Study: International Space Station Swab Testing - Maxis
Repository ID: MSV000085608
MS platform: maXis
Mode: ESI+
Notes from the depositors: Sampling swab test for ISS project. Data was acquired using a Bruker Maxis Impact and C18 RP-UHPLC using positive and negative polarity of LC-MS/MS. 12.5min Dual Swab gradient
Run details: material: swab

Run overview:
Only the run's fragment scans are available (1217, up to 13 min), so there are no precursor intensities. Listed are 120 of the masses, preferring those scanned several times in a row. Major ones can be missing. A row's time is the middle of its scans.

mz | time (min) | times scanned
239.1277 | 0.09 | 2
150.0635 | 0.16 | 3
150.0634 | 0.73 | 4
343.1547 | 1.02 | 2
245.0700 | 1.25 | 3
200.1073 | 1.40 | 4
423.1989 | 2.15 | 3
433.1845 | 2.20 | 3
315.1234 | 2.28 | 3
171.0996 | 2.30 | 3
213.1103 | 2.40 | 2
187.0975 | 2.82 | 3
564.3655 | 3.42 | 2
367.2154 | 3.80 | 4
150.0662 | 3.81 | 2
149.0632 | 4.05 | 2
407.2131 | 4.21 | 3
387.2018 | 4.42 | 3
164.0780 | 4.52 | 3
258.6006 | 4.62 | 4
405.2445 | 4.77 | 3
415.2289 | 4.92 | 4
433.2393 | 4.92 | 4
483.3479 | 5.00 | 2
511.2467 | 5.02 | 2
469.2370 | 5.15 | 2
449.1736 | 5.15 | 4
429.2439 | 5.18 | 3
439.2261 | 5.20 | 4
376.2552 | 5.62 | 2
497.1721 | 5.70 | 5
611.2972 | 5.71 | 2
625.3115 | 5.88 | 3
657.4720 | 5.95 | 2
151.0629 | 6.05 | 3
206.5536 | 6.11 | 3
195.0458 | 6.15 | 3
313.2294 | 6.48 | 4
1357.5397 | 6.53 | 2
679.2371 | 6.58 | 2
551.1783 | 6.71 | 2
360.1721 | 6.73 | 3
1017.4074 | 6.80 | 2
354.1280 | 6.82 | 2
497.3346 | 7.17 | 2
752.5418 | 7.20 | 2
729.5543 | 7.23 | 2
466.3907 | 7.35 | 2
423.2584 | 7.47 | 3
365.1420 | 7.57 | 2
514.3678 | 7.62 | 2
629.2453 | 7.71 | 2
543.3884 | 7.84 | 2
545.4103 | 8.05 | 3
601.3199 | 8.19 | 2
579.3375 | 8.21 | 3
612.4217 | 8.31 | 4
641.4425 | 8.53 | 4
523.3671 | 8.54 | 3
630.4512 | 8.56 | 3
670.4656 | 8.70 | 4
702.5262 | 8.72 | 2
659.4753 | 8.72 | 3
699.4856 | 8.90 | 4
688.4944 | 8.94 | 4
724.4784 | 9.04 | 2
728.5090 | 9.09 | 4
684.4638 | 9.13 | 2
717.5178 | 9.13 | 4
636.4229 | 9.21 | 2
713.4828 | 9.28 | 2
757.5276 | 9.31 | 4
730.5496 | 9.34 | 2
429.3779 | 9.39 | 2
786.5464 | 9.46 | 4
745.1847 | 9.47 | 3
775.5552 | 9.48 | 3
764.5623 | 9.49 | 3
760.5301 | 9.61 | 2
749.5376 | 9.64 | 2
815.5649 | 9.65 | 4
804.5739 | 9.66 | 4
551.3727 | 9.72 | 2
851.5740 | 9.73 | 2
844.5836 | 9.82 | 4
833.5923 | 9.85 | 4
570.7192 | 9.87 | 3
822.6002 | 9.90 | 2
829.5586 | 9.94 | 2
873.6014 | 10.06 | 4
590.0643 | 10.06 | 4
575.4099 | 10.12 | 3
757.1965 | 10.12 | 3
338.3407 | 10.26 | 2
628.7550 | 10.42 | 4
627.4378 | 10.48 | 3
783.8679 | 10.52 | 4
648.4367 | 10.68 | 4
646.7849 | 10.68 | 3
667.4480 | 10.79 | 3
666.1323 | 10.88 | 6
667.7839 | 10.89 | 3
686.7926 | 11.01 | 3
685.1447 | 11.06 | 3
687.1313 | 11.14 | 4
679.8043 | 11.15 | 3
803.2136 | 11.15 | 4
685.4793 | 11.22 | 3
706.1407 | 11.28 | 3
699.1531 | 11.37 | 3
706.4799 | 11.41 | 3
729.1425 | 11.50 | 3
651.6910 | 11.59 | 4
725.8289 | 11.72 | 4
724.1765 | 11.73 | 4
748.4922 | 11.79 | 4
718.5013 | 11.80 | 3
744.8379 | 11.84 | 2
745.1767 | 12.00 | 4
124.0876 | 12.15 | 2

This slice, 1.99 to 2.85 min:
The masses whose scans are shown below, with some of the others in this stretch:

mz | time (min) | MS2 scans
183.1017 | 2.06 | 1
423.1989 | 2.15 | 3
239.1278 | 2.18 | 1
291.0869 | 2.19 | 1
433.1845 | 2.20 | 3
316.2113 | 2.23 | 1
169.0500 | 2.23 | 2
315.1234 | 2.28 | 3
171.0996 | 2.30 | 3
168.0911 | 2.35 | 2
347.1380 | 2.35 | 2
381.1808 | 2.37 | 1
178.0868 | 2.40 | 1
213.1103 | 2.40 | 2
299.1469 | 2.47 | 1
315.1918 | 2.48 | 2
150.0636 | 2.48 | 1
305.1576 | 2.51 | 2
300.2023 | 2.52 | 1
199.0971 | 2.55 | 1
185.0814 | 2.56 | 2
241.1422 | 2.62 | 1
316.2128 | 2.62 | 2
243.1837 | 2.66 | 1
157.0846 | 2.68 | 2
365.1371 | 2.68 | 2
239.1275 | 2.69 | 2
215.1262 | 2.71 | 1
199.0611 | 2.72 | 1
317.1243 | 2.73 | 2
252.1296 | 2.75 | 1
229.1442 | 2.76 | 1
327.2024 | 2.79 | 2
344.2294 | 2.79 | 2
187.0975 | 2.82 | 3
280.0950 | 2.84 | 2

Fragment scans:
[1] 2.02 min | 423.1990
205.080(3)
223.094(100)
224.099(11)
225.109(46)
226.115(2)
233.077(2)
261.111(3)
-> Tentative composition C20H32NaO8+.

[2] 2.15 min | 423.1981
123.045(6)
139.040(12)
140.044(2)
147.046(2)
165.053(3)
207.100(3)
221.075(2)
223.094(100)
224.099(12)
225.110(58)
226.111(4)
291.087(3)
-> Tentative composition C20H32NaO8+. Class: Macrolides and analogues.

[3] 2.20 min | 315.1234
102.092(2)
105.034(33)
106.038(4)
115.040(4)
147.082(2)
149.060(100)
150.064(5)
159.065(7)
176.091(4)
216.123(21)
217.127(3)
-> [M+H]+ of C18H18O5; best candidate, uncertain: Diethylene glycol dibenzoate, O=C(OCCOCCOC(=O)c1ccccc1)c1ccccc1.
Chance of each structure for C18H18O5 [M+H]+:
Diethylene glycol dibenzoate, O=C(OCCOCCOC(=O)c1ccccc1)c1ccccc1: 64%
not listed: 36%

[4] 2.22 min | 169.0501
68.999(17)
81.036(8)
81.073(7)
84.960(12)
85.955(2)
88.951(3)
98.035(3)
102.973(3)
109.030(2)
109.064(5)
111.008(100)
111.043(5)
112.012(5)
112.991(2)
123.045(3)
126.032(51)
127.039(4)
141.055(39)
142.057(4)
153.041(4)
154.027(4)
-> Mass differences fit CO to 141.055. [M+H]+ of C8H8O4; best candidate, uncertain: 2,6-Dimethoxyquinone, COC1=CC(=O)C=C(OC)C1=O. Class: Organooxygen compounds.
Chance of each structure for C8H8O4 [M+H]+:
2,6-Dimethoxyquinone, COC1=CC(=O)C=C(OC)C1=O: 60%
2,5-Dimethoxy-1,4-benzoquinone, COC1=CC(=O)C(OC)=CC1=O: 14%
4,5-dimethoxycyclohexa-3,5-diene-1,2-dione, COC1=CC(=O)C(=O)C=C1OC: 5%
3,5-dimethoxycyclohexa-3,5-diene-1,2-dione, COC1=CC(=O)C(=O)C(OC)=C1: 4%
not listed: 17%

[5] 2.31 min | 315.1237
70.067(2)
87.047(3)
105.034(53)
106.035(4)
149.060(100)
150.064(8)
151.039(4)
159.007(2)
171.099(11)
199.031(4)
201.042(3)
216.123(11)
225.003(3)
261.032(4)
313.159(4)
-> [M+H]+ of C18H18O5, probably Diethylene glycol dibenzoate, O=C(OCCOCCOC(=O)c1ccccc1)c1ccccc1. A better scan would help confirm this.
Chance of each structure for C18H18O5 [M+H]+:
Diethylene glycol dibenzoate, O=C(OCCOCCOC(=O)c1ccccc1)c1ccccc1: 81%
not listed: 19%

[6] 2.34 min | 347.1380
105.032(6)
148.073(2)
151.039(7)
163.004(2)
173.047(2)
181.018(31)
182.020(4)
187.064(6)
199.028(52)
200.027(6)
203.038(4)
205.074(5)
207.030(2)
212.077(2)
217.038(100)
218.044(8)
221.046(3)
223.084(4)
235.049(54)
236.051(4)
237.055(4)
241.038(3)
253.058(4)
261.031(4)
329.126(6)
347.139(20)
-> Reads as metal adduct ion.

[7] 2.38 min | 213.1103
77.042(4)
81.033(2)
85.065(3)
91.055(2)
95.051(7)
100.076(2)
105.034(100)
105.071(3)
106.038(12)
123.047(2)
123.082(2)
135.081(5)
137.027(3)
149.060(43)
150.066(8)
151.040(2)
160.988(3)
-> Tentative composition C11H17O4+. A better scan would help confirm this.
Chance of each structure for C11H16O4 [M+H]+:
4-(3-hydroxypropyl)-2,6-dimethoxyphenol, COc1cc(CCCO)cc(OC)c1O: 8%
2-[2-hydroxyethoxy(phenyl)methoxy]ethanol, OCCOC(OCCO)c1ccccc1: 3%
not listed: 89%

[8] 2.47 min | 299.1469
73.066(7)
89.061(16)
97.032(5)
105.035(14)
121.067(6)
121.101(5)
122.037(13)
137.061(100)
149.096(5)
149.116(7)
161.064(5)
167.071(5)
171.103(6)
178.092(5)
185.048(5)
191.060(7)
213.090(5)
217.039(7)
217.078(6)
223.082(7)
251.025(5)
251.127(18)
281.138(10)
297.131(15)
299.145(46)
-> Mass differences fit H2O to 281.138. Fragments with one fitting formula: 149.116 C7H17O3+, 89.061 C4H9O2+. Formula candidates: C15H23O6+, score 0.73. If right, neutral C15H22O6, [M+H]+.

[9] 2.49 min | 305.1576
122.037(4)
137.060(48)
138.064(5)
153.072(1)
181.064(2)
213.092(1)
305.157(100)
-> [M+Na]+ of C12H26O7, probably Hexaethylene glycol, OCCOCCOCCOCCOCCOCCO. This ion alone may not settle the call.

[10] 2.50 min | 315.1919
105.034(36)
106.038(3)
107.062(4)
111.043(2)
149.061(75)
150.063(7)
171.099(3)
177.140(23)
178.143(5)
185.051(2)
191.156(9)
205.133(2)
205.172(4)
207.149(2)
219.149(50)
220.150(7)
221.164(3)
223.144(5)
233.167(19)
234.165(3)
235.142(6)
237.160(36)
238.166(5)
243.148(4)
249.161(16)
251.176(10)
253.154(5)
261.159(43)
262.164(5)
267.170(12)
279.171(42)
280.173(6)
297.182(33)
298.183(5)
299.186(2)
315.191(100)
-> Mass differences fit H2O to 297.182, 2 H2O to 279.171, 3 H2O to 261.159, CH2O2 + H2O to 251.176. Formula candidates: C15H27N2O5+, score 0.87. If right, neutral C15H26N2O5, [M+H]+.

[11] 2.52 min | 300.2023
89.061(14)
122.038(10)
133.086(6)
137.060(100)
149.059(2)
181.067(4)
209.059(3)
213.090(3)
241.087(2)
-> Elutes with scan 9, and the two masses fit one molecule, C12H26O7, as [M+Na]+ there and [M+NH4]+ here. [M+NH4]+ of C12H26O7, probably Hexaethylene glycol, OCCOCCOCCOCCOCCOCCO. Class: Organooxygen compounds.
Chance of each structure for C12H26O7 [M+NH4]+:
Hexaethylene glycol, OCCOCCOCCOCCOCCOCCO: 85%
not listed: 15%

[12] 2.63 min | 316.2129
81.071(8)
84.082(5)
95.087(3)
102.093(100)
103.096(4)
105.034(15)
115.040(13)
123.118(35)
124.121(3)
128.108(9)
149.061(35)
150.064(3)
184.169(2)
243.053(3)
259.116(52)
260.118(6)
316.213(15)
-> Ion C16H30NO5+, likely [M+H]+ of C16H29NO5; structure open. Class: Fatty Acyls.
Chance of each structure for C16H29NO5 [M+H]+:
COC(=O)CCC(=O)OCCN1C(C)(C)CC(O)CC1(C)C: 21%
COC(=O)CCC(=O)OC1CC(C)(C)N(CCO)C(C)(C)C1 (in silico): 6%
not listed: 73%

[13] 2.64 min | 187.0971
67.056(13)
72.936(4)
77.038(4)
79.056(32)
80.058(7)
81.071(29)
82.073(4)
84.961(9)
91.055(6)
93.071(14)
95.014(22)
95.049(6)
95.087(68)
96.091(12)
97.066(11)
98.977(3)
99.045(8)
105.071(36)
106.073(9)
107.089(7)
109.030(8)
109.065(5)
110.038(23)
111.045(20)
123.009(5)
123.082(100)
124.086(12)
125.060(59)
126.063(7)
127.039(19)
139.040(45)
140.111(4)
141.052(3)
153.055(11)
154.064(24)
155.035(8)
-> Mass differences fit CH2O2 + H2O to 123.082. Ion C9H15O4+, likely [M+H]+ of C9H14O4; structure open.

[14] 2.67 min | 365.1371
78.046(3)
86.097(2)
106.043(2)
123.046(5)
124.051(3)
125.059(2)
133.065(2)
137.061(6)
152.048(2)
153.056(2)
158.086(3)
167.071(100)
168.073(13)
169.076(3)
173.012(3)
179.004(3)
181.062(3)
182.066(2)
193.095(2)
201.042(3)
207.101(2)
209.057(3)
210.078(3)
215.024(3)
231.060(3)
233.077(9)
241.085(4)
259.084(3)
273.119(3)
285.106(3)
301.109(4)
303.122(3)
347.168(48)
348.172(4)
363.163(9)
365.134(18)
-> [M+Na]+ of C20H22O5; best candidate, uncertain: Di(propylene glycol) dibenzoate, CC(COCC(C)OC(=O)c1ccccc1)OC(=O)c1ccccc1. Class: Benzene and substituted derivatives. This ion alone may not settle the call.

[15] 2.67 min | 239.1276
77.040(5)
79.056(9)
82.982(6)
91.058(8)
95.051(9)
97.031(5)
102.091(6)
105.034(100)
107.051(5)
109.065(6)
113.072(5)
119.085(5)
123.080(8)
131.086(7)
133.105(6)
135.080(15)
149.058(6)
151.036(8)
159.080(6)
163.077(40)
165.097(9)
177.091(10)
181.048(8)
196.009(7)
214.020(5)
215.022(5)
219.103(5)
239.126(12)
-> Ion C13H19O4+, likely [M+H]+ of C13H18O4; structure open. A better scan would help confirm this.
Chance of each structure for C13H18O4 [M+H]+:
1-(2-hydroxypropoxy)propan-2-yl benzoate, CC(O)COCC(C)OC(=O)c1ccccc1: 10%
(2,4-dihydroxy-3-methylpentyl) benzoate, CC(O)C(C)C(O)COC(=O)c1ccccc1: 3%
2-(1-hydroxypropan-2-yloxy)propyl benzoate, CC(CO)OC(C)COC(=O)c1ccccc1: 3%
not listed: 84%

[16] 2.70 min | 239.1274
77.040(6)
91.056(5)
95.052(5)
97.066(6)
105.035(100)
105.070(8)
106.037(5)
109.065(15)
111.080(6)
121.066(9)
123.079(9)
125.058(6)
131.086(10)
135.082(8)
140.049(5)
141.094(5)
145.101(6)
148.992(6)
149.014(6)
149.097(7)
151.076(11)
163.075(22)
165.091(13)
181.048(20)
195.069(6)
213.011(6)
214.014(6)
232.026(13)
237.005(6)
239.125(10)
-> Ion C13H19O4+, likely [M+H]+ of C13H18O4; structure open.
Chance of each structure for C13H18O4 [M+H]+:
1-(2-hydroxypropoxy)propan-2-yl benzoate, CC(O)COCC(C)OC(=O)c1ccccc1: 14%
(2,4-dihydroxy-3-methylpentyl) benzoate, CC(O)C(C)C(O)COC(=O)c1ccccc1: 4%
2-(1-hydroxypropan-2-yloxy)propyl benzoate, CC(CO)OC(C)COC(=O)c1ccccc1: 4%
not listed: 78%

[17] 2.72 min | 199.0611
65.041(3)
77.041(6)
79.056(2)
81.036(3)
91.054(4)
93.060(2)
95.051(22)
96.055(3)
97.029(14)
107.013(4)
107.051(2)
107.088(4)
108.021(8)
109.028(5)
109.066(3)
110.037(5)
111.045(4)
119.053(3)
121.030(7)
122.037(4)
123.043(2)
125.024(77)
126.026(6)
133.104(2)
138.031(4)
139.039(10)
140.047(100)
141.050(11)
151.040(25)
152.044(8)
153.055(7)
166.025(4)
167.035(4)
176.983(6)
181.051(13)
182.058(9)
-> Level 3: C9H10O5 | [M+H]+ | Syringic acid or isomer | COc1cc(C(=O)O)cc(OC)c1O. Class: Benzenoids > Benzene and substituted derivatives.

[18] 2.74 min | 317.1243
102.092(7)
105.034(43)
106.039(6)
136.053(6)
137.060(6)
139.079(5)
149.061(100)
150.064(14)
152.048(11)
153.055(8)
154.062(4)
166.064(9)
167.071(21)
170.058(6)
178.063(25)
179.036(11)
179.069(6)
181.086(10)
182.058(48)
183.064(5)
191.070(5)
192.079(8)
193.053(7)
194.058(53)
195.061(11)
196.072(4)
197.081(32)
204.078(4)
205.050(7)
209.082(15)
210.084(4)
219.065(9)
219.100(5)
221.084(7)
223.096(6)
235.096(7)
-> Ion C14H21O8+, likely [M+H]+ of C14H20O8; structure open. A better scan would help confirm this.

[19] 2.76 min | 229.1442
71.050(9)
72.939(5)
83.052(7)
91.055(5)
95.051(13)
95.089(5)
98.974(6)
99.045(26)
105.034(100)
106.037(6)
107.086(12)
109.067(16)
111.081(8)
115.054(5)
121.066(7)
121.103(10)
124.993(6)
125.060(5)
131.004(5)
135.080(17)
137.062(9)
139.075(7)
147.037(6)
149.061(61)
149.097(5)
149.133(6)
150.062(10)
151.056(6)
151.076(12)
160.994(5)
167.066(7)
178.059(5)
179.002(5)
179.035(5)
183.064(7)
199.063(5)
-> Tentative composition C12H21O4+.

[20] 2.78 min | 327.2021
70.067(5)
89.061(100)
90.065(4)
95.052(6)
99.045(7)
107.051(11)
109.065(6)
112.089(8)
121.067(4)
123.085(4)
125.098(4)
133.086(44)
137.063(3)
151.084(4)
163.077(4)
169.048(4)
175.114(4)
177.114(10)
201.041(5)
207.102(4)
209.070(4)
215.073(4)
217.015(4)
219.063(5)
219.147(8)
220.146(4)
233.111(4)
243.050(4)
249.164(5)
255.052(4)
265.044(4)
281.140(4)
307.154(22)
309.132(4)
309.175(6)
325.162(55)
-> [M+H]+ of C14H30O8; best candidate, uncertain: heptaethylene glycol, OCCOCCOCCOCCOCCOCCOCCO.
Chance of each structure for C14H30O8 [M+H]+:
heptaethylene glycol, OCCOCCOCCOCCOCCOCCOCCO: 56%
not listed: 44%

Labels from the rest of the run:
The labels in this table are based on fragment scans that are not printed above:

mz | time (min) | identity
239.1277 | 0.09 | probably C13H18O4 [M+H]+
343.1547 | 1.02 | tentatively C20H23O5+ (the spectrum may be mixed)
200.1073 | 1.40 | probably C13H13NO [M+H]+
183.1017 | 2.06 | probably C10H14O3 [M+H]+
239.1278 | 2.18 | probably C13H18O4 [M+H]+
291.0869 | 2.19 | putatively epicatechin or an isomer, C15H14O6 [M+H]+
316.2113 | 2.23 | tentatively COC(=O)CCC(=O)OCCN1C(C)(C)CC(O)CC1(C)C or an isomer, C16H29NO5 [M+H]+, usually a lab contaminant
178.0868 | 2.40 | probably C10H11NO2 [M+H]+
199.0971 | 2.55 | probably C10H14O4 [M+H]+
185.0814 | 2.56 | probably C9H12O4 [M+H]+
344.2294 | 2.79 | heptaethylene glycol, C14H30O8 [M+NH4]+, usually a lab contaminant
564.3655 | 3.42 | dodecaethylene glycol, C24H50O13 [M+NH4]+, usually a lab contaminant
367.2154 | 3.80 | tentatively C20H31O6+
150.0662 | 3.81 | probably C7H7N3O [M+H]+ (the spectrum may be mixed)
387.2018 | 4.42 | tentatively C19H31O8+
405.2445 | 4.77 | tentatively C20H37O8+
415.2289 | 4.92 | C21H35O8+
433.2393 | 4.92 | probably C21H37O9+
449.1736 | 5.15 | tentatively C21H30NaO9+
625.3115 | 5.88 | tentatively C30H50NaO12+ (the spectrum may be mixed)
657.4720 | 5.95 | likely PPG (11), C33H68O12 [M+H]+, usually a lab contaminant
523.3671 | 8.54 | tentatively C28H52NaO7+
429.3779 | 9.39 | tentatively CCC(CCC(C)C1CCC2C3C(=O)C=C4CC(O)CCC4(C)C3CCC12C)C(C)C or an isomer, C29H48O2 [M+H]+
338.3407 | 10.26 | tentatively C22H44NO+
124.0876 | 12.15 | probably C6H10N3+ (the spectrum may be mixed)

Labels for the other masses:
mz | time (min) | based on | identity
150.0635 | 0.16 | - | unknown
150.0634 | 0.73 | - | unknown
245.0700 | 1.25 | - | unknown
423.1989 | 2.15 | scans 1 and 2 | tentatively C20H32NaO8+
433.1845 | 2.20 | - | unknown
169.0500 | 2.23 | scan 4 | tentatively 2,6-Dimethoxyquinone, C8H8O4 [M+H]+
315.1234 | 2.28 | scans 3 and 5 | likely Diethylene glycol dibenzoate, C18H18O5 [M+H]+, usually a lab contaminant
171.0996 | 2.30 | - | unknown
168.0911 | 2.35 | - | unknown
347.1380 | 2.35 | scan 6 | probably a metal adduct ion
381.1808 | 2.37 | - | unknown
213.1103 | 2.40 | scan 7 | tentatively C11H17O4+
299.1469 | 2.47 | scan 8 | unknown
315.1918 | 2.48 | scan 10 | unknown
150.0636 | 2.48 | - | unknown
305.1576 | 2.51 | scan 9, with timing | probably [M+Na]+ of the molecule that gives 300.2023 (likely Hexaethylene glycol), usually a lab contaminant
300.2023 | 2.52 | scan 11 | likely Hexaethylene glycol, C12H26O7 [M+NH4]+, usually a lab contaminant
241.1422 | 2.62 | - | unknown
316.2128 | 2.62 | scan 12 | probably C16H29NO5 [M+H]+
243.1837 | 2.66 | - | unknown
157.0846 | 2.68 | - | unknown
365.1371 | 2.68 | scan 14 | tentatively Di(propylene glycol) dibenzoate, C20H22O5 [M+Na]+, usually a lab contaminant
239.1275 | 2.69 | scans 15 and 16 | probably C13H18O4 [M+H]+
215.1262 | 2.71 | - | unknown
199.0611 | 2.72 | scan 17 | tentatively Syringic acid or an isomer, C9H10O5 [M+H]+
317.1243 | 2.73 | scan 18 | probably C14H20O8 [M+H]+
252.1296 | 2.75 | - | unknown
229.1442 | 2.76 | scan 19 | tentatively C12H21O4+
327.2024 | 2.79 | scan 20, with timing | probably [M+H]+ of the molecule that gives 344.2294 (heptaethylene glycol), usually a lab contaminant
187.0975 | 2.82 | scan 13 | probably C9H14O4 [M+H]+
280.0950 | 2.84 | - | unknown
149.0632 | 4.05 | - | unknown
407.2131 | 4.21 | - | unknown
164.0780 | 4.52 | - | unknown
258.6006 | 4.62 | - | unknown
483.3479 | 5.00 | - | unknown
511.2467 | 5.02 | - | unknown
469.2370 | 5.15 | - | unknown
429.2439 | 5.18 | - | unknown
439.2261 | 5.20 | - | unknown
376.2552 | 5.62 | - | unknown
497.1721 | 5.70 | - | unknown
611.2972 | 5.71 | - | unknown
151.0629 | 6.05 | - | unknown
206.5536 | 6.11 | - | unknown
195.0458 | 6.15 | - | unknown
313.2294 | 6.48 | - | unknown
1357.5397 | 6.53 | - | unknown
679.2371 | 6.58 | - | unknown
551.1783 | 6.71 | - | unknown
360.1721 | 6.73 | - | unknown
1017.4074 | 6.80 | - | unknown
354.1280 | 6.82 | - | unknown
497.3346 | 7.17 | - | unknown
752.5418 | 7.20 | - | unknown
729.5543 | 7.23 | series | likely an ethoxylated polymer, one of a series with steps of C2H4O
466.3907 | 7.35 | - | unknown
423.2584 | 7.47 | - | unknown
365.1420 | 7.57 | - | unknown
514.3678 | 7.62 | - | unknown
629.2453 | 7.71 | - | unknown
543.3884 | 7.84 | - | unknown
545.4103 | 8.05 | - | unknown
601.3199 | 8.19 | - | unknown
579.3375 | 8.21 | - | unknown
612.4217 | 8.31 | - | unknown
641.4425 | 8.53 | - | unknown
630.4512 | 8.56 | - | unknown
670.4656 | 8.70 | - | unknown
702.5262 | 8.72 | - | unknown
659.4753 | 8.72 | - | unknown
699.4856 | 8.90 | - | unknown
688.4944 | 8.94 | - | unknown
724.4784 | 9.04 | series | likely an ethoxylated polymer, one of a series with steps of C2H4O
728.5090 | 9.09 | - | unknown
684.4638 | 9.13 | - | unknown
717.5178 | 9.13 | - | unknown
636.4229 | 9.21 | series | likely an ethoxylated polymer, one of a series with steps of C2H4O
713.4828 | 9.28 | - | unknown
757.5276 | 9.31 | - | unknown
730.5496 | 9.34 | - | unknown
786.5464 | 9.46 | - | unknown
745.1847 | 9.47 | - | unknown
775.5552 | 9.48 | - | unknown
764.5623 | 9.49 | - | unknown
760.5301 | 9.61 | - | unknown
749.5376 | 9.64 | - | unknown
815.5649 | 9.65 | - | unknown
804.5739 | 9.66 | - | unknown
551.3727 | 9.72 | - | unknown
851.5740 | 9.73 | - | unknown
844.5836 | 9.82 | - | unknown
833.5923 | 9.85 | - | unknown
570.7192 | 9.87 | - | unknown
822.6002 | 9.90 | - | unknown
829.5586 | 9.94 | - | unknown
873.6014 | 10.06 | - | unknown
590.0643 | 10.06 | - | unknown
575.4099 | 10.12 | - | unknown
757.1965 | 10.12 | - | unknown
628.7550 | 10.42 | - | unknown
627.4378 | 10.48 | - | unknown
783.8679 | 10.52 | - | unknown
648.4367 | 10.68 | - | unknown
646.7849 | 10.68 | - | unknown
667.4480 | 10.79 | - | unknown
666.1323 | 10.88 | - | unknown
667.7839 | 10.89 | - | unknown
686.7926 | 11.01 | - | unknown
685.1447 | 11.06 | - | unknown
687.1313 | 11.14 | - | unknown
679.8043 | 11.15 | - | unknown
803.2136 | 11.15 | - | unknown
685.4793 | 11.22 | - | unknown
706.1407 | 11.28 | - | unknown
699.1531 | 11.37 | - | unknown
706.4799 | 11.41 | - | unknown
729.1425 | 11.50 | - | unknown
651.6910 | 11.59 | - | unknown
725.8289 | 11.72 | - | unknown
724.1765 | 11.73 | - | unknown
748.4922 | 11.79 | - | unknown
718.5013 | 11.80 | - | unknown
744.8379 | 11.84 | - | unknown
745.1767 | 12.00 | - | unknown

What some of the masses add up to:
- At 2.52 min, 2 masses probably come from one molecule, likely Hexaethylene glycol (C12H26O7), usually a lab contaminant: 300.2023 [M+NH4]+ and 305.1576 [M+Na]+.
- At 2.79 min, 2 masses probably come from one molecule, heptaethylene glycol (C14H30O8), usually a lab contaminant: 344.2294 [M+NH4]+ and 327.2024 [M+H]+.